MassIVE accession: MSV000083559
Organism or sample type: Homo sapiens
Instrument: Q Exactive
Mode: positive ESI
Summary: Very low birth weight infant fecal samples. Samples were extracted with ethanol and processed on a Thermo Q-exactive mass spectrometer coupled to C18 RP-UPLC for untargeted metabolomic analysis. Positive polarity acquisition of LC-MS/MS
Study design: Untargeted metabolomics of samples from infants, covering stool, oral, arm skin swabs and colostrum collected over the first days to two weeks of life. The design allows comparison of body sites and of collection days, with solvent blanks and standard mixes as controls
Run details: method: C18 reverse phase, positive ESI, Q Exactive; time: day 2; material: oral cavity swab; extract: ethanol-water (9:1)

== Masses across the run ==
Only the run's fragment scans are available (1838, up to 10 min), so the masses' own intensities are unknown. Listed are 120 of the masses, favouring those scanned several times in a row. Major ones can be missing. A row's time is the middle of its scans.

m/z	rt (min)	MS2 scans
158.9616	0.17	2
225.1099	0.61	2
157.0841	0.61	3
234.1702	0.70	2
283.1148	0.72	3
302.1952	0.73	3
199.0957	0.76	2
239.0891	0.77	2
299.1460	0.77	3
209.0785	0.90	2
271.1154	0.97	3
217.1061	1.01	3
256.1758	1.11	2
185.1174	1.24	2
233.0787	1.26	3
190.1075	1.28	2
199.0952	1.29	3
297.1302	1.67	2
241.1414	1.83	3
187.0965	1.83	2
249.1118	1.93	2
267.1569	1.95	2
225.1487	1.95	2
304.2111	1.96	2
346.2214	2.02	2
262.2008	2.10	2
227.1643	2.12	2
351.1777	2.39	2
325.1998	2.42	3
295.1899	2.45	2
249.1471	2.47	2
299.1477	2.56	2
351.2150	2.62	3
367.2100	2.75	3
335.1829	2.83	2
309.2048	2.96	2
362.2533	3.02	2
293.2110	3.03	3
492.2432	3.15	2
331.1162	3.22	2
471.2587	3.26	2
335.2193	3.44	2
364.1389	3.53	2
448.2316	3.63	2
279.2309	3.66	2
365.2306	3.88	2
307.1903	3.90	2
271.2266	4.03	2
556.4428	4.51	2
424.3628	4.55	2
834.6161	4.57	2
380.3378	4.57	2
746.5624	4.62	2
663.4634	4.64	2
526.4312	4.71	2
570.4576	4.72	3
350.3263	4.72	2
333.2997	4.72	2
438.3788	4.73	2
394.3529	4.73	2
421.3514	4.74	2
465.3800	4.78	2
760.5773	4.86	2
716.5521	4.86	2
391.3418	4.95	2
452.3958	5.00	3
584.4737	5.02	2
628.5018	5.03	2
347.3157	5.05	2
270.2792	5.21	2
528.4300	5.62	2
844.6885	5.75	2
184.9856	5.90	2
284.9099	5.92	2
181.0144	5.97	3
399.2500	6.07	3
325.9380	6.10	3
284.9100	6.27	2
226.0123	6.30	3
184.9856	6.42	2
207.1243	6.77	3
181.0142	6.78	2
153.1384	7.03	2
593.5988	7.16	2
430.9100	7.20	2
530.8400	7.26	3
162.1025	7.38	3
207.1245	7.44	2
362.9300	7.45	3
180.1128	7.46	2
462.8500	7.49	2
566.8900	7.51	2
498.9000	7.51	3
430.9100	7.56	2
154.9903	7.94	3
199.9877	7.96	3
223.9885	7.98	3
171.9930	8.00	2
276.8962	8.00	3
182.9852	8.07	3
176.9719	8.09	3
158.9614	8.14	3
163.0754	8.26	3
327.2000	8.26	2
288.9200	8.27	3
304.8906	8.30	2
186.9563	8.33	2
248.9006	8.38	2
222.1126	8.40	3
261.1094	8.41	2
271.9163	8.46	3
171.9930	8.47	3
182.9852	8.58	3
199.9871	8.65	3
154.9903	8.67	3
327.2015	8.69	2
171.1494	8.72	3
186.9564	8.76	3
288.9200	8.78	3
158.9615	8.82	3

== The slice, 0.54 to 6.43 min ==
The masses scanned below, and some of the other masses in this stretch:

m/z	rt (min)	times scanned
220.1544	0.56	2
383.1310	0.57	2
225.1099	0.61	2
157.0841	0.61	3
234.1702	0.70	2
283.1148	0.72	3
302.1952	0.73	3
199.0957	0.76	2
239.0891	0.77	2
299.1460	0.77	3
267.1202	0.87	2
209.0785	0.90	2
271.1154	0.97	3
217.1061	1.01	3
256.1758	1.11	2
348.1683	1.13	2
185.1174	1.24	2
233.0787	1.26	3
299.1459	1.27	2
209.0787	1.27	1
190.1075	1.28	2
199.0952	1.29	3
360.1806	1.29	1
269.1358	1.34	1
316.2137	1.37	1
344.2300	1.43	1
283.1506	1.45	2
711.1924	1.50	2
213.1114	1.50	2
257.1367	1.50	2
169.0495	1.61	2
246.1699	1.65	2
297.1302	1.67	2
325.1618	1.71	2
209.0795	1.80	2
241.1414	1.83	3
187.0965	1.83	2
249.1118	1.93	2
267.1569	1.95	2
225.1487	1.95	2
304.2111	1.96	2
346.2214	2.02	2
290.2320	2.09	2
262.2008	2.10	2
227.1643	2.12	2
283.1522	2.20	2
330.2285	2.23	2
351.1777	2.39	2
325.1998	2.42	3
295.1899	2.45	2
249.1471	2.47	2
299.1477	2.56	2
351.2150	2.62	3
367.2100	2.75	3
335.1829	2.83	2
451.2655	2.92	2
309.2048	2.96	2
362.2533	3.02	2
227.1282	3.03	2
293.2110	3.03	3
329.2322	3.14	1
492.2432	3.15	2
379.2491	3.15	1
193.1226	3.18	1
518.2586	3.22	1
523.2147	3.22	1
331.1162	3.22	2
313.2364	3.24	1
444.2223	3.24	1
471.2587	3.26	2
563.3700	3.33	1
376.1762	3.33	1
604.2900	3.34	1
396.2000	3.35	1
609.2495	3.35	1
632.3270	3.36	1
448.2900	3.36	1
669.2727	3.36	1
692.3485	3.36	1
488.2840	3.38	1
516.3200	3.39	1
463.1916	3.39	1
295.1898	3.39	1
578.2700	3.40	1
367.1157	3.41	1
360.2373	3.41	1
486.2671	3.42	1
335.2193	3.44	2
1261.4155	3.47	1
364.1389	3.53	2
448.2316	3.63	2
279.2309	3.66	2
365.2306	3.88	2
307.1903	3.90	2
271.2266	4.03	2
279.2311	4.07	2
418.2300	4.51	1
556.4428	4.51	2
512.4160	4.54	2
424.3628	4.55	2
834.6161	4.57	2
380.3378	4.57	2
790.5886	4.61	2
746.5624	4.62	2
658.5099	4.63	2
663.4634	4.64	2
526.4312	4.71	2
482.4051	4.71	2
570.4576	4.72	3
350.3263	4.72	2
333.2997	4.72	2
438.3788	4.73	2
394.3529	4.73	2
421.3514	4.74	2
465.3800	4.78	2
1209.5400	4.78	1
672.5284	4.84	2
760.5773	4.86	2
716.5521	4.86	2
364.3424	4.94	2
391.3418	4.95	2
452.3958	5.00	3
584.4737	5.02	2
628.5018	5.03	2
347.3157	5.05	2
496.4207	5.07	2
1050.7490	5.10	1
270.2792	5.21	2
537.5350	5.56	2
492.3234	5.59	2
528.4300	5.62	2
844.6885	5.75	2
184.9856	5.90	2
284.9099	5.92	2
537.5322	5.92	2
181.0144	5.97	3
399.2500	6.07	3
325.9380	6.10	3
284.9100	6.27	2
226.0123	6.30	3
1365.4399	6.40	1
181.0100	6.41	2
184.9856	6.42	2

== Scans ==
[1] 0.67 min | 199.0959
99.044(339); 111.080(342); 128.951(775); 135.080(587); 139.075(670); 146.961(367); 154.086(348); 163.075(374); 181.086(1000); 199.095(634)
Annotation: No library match. Formula: undetermined. Precursor loses H2O to 181.086, 2 H2O to 163.075, C2H4O2 to 139.075, CH2O2 + H2O to 135.080.

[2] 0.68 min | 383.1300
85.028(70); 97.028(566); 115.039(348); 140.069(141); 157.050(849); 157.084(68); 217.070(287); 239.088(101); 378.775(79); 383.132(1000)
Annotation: Best ion formula, uncertain: C16H24NaO9+. This scan alone may not settle the call. Estimated probability 0.71.

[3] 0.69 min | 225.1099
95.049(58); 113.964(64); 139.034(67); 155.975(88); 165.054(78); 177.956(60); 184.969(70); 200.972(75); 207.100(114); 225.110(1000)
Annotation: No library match. Formula: undetermined. Precursor loses H2O to 207.100.

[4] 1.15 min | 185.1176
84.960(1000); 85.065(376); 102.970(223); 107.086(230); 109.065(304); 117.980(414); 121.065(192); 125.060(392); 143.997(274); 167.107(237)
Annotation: C10H17O3+; most likely C10H16O3 as [M+H]+. No structure assigned. Some main peaks are unassigned, so the spectrum may be mixed.

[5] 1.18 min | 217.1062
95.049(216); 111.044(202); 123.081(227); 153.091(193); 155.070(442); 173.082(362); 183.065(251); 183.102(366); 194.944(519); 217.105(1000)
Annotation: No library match. Formula: undetermined. Precursor loses CH2O2 + H2O to 153.091.

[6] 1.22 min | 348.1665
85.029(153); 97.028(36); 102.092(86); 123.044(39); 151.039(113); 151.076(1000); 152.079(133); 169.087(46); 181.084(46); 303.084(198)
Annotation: [M+NH4]+ of C15H22O8; probably COc1cc(CCO)ccc1OC1OC(CO)C(O)C(O)C1O or a near isomer. Estimated probability 0.77.
Chance of each structure for C15H22O8 [M+NH4]+: 11% COc1cc(CCO)ccc1OC1OC(CO)C(O)C(O)C1O | 8% COc1cc(CCOC2OC(CO)C(O)C(O)C2O)ccc1O | 3% COc1ccc(CCO)cc1OC1OC(CO)C(O)C(O)C1O (in silico) | 78% none of these

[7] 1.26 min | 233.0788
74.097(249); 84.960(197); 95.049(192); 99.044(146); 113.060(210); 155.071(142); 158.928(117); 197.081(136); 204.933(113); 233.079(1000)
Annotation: C11H14NaO4+; most likely C11H14O4 as [M+Na]+. No structure assigned. Estimated probability 0.74.

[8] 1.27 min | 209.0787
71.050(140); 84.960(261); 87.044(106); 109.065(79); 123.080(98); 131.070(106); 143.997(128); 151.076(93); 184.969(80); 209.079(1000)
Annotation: C9H14NaO4+; most likely C9H14O4 as [M+Na]+. No structure assigned. Another ion of the same compound would help confirm this. Estimated probability 0.81.

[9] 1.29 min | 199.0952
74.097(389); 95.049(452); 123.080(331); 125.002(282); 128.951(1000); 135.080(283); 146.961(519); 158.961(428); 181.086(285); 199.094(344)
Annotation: The ion is C10H15O4+. This scan alone may not settle the call. Some main peaks are unassigned, so the spectrum may be mixed.

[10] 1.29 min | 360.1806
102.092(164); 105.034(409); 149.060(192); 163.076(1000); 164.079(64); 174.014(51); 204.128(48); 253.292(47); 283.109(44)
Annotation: [M+NH4]+ of C20H22O5; best candidate, uncertain: Di(propylene glycol) dibenzoate, CC(COCC(C)OC(=O)c1ccccc1)OC(=O)c1ccccc1. Estimated probability 0.61.
Chance of each structure for C20H22O5 [M+NH4]+: 61% Di(propylene glycol) dibenzoate, CC(COCC(C)OC(=O)c1ccccc1)OC(=O)c1ccccc1 | 14% 2-(2-benzoyloxypropoxy)propyl benzoate, CC(COC(=O)c1ccccc1)OCC(C)OC(=O)c1ccccc1 | 6% 2-(1-benzoyloxypropan-2-yloxy)propyl benzoate, CC(COC(=O)c1ccccc1)OC(C)COC(=O)c1ccccc1 | 4% 3-(3-benzoyloxypropoxy)propyl benzoate, O=C(OCCCOCCCOC(=O)c1ccccc1)c1ccccc1 | 15% none of these

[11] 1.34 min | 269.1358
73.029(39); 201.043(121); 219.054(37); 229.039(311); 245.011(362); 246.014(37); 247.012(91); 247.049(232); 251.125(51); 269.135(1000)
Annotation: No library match. Formula: undetermined. Precursor loses H2O to 251.125. Fragments with one fitting formula: 73.029 C3H5O2+.

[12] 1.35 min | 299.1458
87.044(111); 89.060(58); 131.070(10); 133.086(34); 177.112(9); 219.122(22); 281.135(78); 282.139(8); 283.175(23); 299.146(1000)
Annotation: C13H24NaO6+; most likely C13H24O6 as [M+Na]+. No structure assigned. This scan alone may not settle the call. Estimated probability 0.83.

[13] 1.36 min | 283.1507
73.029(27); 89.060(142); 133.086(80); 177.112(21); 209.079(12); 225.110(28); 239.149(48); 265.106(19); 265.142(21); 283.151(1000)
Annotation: Best ion formula, uncertain: C13H24NaO5+. This scan alone may not settle the call. Estimated probability 0.83.

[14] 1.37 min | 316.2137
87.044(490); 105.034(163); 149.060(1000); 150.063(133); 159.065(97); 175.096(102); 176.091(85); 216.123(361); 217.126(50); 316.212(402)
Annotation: C16H30NO5+; most likely C16H29NO5 as [M+H]+. No structure assigned. This scan alone may not settle the call. Estimated probability 0.81.
Chance of each structure for C16H29NO5 [M+H]+: 40% COC(=O)CCC(=O)OCCN1C(C)(C)CC(O)CC1(C)C | 5% C=C(CC(=O)OC)OOCCN1C(C)(C)CC(O)CC1(C)C | 3% COC(=O)CCC(=O)OCCN1C(C)(C)CCC(O)C1(C)C | 52% none of these

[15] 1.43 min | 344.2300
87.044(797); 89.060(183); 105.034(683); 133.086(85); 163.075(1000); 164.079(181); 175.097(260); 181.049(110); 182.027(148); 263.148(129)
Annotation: [M+NH4]+ of C14H30O8, probably heptaethylene glycol, OCCOCCOCCOCCOCCOCCOCCO. Estimated probability 0.73. Class: Organooxygen compounds.
Chance of each structure for C14H30O8 [M+NH4]+: 73% heptaethylene glycol, OCCOCCOCCOCCOCCOCCOCCO | 27% none of these

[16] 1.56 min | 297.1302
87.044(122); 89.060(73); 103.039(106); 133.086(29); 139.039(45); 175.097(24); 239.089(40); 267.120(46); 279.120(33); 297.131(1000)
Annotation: C13H22NaO6+; most likely C13H22O6 as [M+Na]+. No structure assigned. This scan alone may not settle the call. Estimated probability 0.76.

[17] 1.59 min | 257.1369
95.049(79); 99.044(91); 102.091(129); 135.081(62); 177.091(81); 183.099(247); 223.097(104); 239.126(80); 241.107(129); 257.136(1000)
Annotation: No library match. Formula: undetermined. Precursor loses H2O to 239.126.

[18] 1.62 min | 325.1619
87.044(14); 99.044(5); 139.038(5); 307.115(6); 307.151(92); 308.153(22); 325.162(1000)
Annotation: C15H26NaO6+; most likely C15H26O6 as [M+Na]+. No structure assigned. Estimated probability 0.86.

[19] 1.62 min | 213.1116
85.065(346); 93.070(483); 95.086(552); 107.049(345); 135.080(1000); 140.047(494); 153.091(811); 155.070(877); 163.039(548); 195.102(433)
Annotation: C11H17O4+; most likely C11H16O4 as [M+H]+. No structure assigned. This scan alone may not settle the call. Estimated probability 0.71.

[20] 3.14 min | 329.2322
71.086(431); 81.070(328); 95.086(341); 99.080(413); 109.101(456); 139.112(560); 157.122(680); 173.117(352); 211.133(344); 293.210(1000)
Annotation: The ion is C18H33O5+. Estimated probability 1.00.

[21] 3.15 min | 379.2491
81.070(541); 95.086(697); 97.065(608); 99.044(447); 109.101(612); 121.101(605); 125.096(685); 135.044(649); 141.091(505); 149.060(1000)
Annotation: Best ion formula, uncertain: C22H35O5+. Estimated probability 0.78.

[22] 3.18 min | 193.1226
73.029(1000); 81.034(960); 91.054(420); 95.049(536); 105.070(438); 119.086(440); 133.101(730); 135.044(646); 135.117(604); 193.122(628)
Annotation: The ion is C12H17O2+. Estimated probability 0.99.

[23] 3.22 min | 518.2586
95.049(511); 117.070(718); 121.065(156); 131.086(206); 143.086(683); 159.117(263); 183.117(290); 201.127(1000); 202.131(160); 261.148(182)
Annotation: C24H40NO11+; most likely C24H36O11 as [M+NH4]+. No structure assigned. Estimated probability 0.96.

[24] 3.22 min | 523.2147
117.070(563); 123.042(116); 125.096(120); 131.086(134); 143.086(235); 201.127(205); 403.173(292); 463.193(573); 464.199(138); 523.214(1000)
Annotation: Elutes with scan 23, and the two masses fit one molecule, C24H36O11, as [M+NH4]+ there and [M+Na]+ here. So this ion is probably C24H36NaO11+.

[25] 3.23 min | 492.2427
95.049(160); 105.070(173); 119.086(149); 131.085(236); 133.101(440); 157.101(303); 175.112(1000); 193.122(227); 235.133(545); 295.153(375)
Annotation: C22H38NO11+; most likely C22H34O11 as [M+NH4]+. No structure assigned. Estimated probability 0.97.

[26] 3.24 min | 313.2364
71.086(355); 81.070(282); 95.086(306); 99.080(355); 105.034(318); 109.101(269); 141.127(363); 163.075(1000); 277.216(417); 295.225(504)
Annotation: C18H33O4+; most likely C18H32O4 as [M+H]+. No structure assigned. Estimated probability 0.76.

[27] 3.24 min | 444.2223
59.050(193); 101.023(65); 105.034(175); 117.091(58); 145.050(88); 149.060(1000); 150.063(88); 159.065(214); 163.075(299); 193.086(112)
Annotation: C21H34NO9+; most likely C21H30O9 as [M+NH4]+. No structure assigned. Estimated probability 0.98. Class: Benzene and substituted derivatives.

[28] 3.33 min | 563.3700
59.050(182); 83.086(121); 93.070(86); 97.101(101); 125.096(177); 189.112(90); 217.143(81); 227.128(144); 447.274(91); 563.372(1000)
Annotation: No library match. Formula candidates: C31H51N2O7+ 0.16. Fragments with one fitting formula: 97.101 C7H13+, 93.070 C7H9+, 83.086 C6H11+, 59.050 C3H7O+.

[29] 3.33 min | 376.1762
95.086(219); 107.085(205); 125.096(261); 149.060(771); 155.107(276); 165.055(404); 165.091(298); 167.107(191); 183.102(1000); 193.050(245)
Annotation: Best ion formula, uncertain: C20H26NO6+. This scan alone may not settle the call. Estimated probability 0.79.

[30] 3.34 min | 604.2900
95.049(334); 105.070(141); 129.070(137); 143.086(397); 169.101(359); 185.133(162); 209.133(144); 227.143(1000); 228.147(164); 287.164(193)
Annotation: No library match. Formula candidates: C35H42NO8+ 0.14. Fragments with one fitting formula: 169.101 C13H13+, 143.086 C11H11+, 129.070 C10H9+, 105.070 C8H9+.

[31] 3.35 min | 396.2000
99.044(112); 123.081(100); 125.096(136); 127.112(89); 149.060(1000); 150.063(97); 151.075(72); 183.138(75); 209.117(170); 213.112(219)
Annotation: C20H30NO7+; most likely C20H26O7 as [M+NH4]+. No structure assigned. This scan alone may not settle the call. Estimated probability 0.85.

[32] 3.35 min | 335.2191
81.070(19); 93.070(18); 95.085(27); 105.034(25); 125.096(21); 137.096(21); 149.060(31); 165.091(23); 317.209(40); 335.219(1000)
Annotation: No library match. Formula candidates: C15H31N2O6+ 0.63; C18H32NaO4+ 0.24. The first would be C15H30N2O6 as [M+H]+. Precursor loses H2O to 317.209. Fragments with one fitting formula: 95.085 C7H11+, 93.070 C7H9+, 81.070 C6H9+.

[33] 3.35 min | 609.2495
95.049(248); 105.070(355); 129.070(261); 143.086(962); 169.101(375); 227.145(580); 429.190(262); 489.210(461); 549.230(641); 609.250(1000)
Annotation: C28H42NaO13+; most likely C28H42O13 as [M+Na]+. No structure assigned. Estimated probability 0.84.

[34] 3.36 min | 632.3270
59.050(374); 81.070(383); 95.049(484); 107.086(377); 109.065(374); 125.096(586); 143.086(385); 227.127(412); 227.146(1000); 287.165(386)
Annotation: Best ion formula, uncertain: C30H50NO13+. This scan alone may not settle the call. Estimated probability 0.76.

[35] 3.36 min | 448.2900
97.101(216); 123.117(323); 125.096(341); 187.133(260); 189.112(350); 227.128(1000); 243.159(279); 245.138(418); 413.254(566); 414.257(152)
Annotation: Best ion formula, uncertain: C22H42NO8+.

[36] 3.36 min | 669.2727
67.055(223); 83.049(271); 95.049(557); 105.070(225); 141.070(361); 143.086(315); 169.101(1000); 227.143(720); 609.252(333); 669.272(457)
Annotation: C30H46NaO15+; most likely C30H46O15 as [M+Na]+. No structure assigned. Another ion of the same compound would help confirm this. Estimated probability 0.86.

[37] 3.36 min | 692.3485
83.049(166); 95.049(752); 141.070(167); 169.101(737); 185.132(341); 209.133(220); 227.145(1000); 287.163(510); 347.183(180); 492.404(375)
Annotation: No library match. Formula: undetermined. Fragments with one fitting formula: 169.101 C13H13+, 141.070 C11H9+.

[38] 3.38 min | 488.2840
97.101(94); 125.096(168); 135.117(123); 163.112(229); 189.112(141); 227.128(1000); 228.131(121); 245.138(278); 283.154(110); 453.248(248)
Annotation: Best ion formula, uncertain: C24H42NO9+. Another ion of the same compound would help confirm this. Estimated probability 0.66.

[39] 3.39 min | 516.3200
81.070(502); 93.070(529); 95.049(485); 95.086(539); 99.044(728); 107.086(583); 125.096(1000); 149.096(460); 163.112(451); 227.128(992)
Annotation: Best ion formula, uncertain: C26H46NO9+. Estimated probability 0.51.
Chance of each structure for C26H42O9 [M+NH4]+: 43% Pseudomonic acid D, CC(=CC(=O)OCCCCC=CCCC(=O)O)CC1OCC(CC2OC2C(C)C(C)O)C(O)C1O | 57% none of these

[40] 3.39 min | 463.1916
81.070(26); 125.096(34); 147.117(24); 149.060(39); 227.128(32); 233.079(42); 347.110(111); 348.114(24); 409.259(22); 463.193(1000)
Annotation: Best ion formula, uncertain: C22H32NaO9+. This scan alone may not settle the call. Estimated probability 0.84.

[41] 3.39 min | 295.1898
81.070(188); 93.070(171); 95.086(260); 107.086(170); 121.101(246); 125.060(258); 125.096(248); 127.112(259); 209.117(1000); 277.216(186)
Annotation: C17H27O4+; most likely C17H26O4 as [M+H]+. No structure assigned. Estimated probability 0.86.

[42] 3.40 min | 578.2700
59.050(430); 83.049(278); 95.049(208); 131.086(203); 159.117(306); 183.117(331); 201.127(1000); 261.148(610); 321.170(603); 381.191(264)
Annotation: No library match. Formula: undetermined. Fragments with one fitting formula: 159.117 C12H15+, 131.086 C10H11+, 59.050 C3H7O+.

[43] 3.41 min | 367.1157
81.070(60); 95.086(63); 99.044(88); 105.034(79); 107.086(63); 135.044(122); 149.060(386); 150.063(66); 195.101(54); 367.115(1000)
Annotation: Best ion formula, uncertain: C19H20NaO6+. This scan alone may not settle the call. Estimated probability 0.66.

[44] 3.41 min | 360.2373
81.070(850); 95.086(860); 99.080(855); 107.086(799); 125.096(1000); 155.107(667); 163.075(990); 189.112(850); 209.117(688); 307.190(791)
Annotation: A weak lead: FA 18:3;O4, C18H30O6, [M+NH4]+. Estimated probability 0.57.

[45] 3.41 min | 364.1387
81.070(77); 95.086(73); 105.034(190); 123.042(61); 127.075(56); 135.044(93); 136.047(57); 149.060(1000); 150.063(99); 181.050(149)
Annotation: C18H22NO7+; most likely C18H18O7 as [M+NH4]+. No structure assigned. Estimated probability 0.88.

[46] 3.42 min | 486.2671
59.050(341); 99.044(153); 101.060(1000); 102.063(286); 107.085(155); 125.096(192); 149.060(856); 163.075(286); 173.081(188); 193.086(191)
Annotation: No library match. Formula: undetermined. Fragments with one fitting formula: 107.085 C8H11+, 59.050 C3H7O+.

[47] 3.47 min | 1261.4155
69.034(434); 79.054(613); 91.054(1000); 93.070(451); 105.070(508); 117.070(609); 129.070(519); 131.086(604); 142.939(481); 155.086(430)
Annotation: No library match. Formula: undetermined. Fragments with one fitting formula: 131.086 C10H11+, 129.070 C10H9+, 117.070 C9H9+, 91.054 C7H7+, 79.054 C6H7+. Commonly read as 91.054 (benzyl or tropylium), though other structures fit.

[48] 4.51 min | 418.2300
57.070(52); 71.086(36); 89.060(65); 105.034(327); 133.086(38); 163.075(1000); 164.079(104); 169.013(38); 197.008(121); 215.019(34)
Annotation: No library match. Formula: undetermined. Fragments with one fitting formula: 89.060 C4H9O2+, 57.070 C4H9+.

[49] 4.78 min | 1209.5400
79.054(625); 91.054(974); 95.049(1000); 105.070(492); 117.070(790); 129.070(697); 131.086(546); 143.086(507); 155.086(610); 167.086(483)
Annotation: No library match. Formula: undetermined. Fragments with one fitting formula: 155.086 C12H11+, 129.070 C10H9+, 117.070 C9H9+, 91.054 C7H7+, 79.054 C6H7+. Commonly read as 91.054 (benzyl or tropylium), though other structures fit.

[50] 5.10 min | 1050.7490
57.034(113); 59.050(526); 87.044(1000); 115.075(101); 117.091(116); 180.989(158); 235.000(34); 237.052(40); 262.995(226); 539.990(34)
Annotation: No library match. Formula: undetermined. Fragments with one fitting formula: 87.044 C4H7O2+, 59.050 C3H7O+, 57.034 C3H5O+.

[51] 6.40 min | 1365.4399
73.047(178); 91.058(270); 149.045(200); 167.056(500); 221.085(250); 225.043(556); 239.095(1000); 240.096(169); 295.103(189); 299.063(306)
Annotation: Likely siloxane background ion. Estimated probability 0.95.

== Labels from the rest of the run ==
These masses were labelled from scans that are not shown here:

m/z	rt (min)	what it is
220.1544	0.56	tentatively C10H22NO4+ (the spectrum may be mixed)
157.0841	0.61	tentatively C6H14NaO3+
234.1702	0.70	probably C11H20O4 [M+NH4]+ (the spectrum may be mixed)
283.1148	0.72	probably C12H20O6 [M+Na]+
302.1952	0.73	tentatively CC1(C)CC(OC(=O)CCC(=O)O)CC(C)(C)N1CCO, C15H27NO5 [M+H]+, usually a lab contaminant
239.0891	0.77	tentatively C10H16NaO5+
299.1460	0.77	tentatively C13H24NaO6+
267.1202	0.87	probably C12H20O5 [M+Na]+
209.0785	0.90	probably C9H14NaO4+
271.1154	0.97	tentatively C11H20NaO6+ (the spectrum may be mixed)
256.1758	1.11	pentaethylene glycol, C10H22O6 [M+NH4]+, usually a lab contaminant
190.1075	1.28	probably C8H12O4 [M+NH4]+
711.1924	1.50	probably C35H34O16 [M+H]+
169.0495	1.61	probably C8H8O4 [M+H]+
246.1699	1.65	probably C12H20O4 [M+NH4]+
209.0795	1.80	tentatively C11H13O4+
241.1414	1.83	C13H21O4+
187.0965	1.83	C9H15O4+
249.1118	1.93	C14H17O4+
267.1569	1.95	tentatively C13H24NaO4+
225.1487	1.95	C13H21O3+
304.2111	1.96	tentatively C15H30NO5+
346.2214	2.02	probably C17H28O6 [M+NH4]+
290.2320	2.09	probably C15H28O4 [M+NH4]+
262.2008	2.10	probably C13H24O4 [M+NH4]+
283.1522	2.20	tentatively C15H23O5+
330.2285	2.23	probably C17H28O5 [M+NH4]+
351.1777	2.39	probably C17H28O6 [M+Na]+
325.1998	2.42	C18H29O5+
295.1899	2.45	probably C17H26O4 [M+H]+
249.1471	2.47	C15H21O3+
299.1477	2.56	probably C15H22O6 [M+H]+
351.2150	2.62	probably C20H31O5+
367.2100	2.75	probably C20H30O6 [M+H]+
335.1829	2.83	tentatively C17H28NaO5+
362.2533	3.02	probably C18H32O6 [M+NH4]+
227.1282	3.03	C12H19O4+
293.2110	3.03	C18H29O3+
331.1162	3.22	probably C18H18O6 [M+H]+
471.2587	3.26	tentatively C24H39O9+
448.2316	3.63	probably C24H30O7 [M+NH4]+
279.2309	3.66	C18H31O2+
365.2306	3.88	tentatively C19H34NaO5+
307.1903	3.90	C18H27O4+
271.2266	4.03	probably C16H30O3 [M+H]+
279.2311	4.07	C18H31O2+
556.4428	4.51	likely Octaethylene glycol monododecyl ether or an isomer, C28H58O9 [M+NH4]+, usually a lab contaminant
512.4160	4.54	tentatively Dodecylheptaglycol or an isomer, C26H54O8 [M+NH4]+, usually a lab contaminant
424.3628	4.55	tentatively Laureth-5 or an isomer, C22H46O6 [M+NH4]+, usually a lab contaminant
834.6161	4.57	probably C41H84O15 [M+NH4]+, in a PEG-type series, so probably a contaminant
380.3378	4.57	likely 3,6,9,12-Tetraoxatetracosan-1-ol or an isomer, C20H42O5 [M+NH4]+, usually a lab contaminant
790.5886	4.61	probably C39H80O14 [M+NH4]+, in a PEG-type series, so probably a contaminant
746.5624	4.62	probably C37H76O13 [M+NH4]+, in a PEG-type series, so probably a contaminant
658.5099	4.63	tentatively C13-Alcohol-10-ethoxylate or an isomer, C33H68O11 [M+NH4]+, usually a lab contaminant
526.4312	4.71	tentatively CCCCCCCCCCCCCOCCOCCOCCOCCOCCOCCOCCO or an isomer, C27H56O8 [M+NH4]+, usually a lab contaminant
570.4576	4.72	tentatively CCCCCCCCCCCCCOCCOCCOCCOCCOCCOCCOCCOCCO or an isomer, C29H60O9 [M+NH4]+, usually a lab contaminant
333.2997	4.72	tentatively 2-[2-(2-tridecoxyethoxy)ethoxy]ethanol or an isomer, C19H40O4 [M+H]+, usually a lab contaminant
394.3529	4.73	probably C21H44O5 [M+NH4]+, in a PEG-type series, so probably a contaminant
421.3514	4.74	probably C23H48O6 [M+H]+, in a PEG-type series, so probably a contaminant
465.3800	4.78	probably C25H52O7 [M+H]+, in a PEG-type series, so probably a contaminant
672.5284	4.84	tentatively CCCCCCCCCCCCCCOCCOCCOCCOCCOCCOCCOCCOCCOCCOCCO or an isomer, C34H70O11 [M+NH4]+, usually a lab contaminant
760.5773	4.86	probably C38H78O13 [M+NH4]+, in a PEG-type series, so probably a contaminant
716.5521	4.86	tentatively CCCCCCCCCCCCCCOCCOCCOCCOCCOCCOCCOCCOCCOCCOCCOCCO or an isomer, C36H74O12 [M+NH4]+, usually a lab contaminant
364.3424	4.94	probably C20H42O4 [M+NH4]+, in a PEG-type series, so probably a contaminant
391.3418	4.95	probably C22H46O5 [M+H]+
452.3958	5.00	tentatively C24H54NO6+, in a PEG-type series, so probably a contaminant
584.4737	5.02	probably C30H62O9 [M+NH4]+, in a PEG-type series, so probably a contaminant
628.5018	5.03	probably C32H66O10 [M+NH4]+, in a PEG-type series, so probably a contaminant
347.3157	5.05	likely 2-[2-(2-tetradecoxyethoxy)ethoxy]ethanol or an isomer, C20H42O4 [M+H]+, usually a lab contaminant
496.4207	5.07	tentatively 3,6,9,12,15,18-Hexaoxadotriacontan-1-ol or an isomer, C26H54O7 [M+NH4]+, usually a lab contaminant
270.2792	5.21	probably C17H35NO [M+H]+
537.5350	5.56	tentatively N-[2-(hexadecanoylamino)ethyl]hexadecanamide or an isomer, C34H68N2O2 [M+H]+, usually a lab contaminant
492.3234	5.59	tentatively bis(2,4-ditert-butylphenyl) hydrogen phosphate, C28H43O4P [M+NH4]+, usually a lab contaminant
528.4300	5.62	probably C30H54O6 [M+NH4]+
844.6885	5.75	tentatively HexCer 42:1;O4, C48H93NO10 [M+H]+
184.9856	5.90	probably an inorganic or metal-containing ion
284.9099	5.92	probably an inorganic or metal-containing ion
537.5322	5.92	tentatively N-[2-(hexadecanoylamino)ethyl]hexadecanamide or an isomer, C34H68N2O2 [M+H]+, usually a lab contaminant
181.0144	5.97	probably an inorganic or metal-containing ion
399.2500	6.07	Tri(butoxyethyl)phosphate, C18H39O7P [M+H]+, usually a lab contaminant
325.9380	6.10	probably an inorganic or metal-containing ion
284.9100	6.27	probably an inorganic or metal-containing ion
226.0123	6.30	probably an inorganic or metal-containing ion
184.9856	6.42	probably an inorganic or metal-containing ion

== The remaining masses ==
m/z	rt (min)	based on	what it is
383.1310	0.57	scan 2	tentatively C16H24NaO9+
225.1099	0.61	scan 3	unknown
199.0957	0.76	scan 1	unknown
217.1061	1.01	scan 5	unknown
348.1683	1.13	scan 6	likely COc1cc(CCO)ccc1OC1OC(CO)C(O)C(O)C1O or an isomer, C15H22O8 [M+NH4]+
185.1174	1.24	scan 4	probably C10H16O3 [M+H]+ (the spectrum may be mixed)
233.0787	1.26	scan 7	probably C11H14O4 [M+Na]+
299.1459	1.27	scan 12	probably C13H24O6 [M+Na]+
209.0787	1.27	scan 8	probably C9H14O4 [M+Na]+
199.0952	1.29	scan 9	probably C10H15O4+ (the spectrum may be mixed)
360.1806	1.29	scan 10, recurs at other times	tentatively Di(propylene glycol) dibenzoate, C20H22O5 [M+NH4]+, usually a lab contaminant (perhaps background, or a peak's tail)
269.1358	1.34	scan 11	unknown
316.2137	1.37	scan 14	probably C16H29NO5 [M+H]+
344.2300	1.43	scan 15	likely heptaethylene glycol, C14H30O8 [M+NH4]+, usually a lab contaminant
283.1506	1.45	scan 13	tentatively C13H24NaO5+
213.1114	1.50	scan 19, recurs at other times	probably C11H16O4 [M+H]+ (perhaps background, or a peak's tail)
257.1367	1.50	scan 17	unknown
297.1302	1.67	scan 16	probably C13H22O6 [M+Na]+
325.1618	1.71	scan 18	probably C15H26O6 [M+Na]+
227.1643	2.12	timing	probably [M+H-H2O]+ of the molecule that gives 262.2008 (C13H24O4)
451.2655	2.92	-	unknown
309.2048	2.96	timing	probably [M+H-2H2O]+ of the molecule that gives 362.2533 (C18H32O6)
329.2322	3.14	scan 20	C18H33O5+
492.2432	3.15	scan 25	probably C22H34O11 [M+NH4]+
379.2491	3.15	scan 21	tentatively C22H35O5+
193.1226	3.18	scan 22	C12H17O2+
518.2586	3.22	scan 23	probably C24H36O11 [M+NH4]+
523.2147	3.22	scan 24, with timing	probably [M+Na]+ of the molecule that gives 518.2586 (C24H36O11)
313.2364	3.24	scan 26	probably C18H32O4 [M+H]+
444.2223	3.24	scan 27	probably C21H30O9 [M+NH4]+
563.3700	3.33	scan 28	unknown
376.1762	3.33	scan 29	tentatively C20H26NO6+
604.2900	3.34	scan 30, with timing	probably [M+NH4]+ of the molecule that gives 609.2495 (C28H42O13)
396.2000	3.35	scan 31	probably C20H26O7 [M+NH4]+
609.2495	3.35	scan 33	probably C28H42O13 [M+Na]+
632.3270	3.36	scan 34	tentatively C30H50NO13+
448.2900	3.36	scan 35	tentatively C22H42NO8+
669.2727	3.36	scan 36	probably C30H46O15 [M+Na]+
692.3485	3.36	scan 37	unknown
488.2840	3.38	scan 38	tentatively C24H42NO9+
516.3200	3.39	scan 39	tentatively C26H46NO9+
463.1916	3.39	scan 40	tentatively C22H32NaO9+
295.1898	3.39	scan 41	probably C17H26O4 [M+H]+
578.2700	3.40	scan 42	unknown
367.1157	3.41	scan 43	tentatively C19H20NaO6+
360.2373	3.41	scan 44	tentatively FA 18:3;O4, C18H30O6 [M+NH4]+
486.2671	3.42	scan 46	unknown
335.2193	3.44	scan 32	unknown
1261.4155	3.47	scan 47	unknown
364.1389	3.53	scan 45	probably C18H18O7 [M+NH4]+
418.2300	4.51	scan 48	unknown
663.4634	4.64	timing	probably [M+Na]+ of the molecule that gives 658.5099 (tentatively C13-Alcohol-10-ethoxylate or an isomer), usually a lab contaminant
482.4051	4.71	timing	probably [M+NH4]+ of the molecule that gives 465.3800 (C25H52O7), in a PEG-type series, so probably a contaminant
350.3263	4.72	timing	probably [M+NH4]+ of the molecule that gives 333.2997 (tentatively 2-[2-(2-tridecoxyethoxy)ethoxy]ethanol or an isomer), usually a lab contaminant
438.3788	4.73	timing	probably [M+NH4]+ of the molecule that gives 421.3514 (C23H48O6), in a PEG-type series, so probably a contaminant
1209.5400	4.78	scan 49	unknown
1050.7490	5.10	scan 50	unknown
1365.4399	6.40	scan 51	probably a siloxane background ion
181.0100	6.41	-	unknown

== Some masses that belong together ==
- At 2.10 min, 2 masses probably come from one molecule, C13H24O4: 262.2008 [M+NH4]+ and 227.1643 [M+H-H2O]+.
- At 3.02 min, 2 masses probably come from one molecule, C18H32O6: 362.2533 [M+NH4]+ and 309.2048 [M+H-2H2O]+.
- At 3.22 min, 2 masses probably come from one molecule, C24H36O11: 518.2586 [M+NH4]+ and 523.2147 [M+Na]+.
- At 3.35 min, 2 masses probably come from one molecule, C28H42O13: 609.2495 [M+Na]+ and 604.2900 [M+NH4]+.
- At 4.63 min, 2 masses probably come from one molecule, tentatively C13-Alcohol-10-ethoxylate or an isomer (C33H68O11), usually a lab contaminant: 658.5099 [M+NH4]+ and 663.4634 [M+Na]+.
- At 4.72 min, 2 masses probably come from one molecule, tentatively 2-[2-(2-tridecoxyethoxy)ethoxy]ethanol or an isomer (C19H40O4), usually a lab contaminant: 333.2997 [M+H]+ and 350.3263 [M+NH4]+.
- At 4.74 min, 2 masses probably come from one molecule, C23H48O6, in a PEG-type series, so probably a contaminant: 421.3514 [M+H]+ and 438.3788 [M+NH4]+.
- At 4.78 min, 2 masses probably come from one molecule, C25H52O7, in a PEG-type series, so probably a contaminant: 465.3800 [M+H]+ and 482.4051 [M+NH4]+.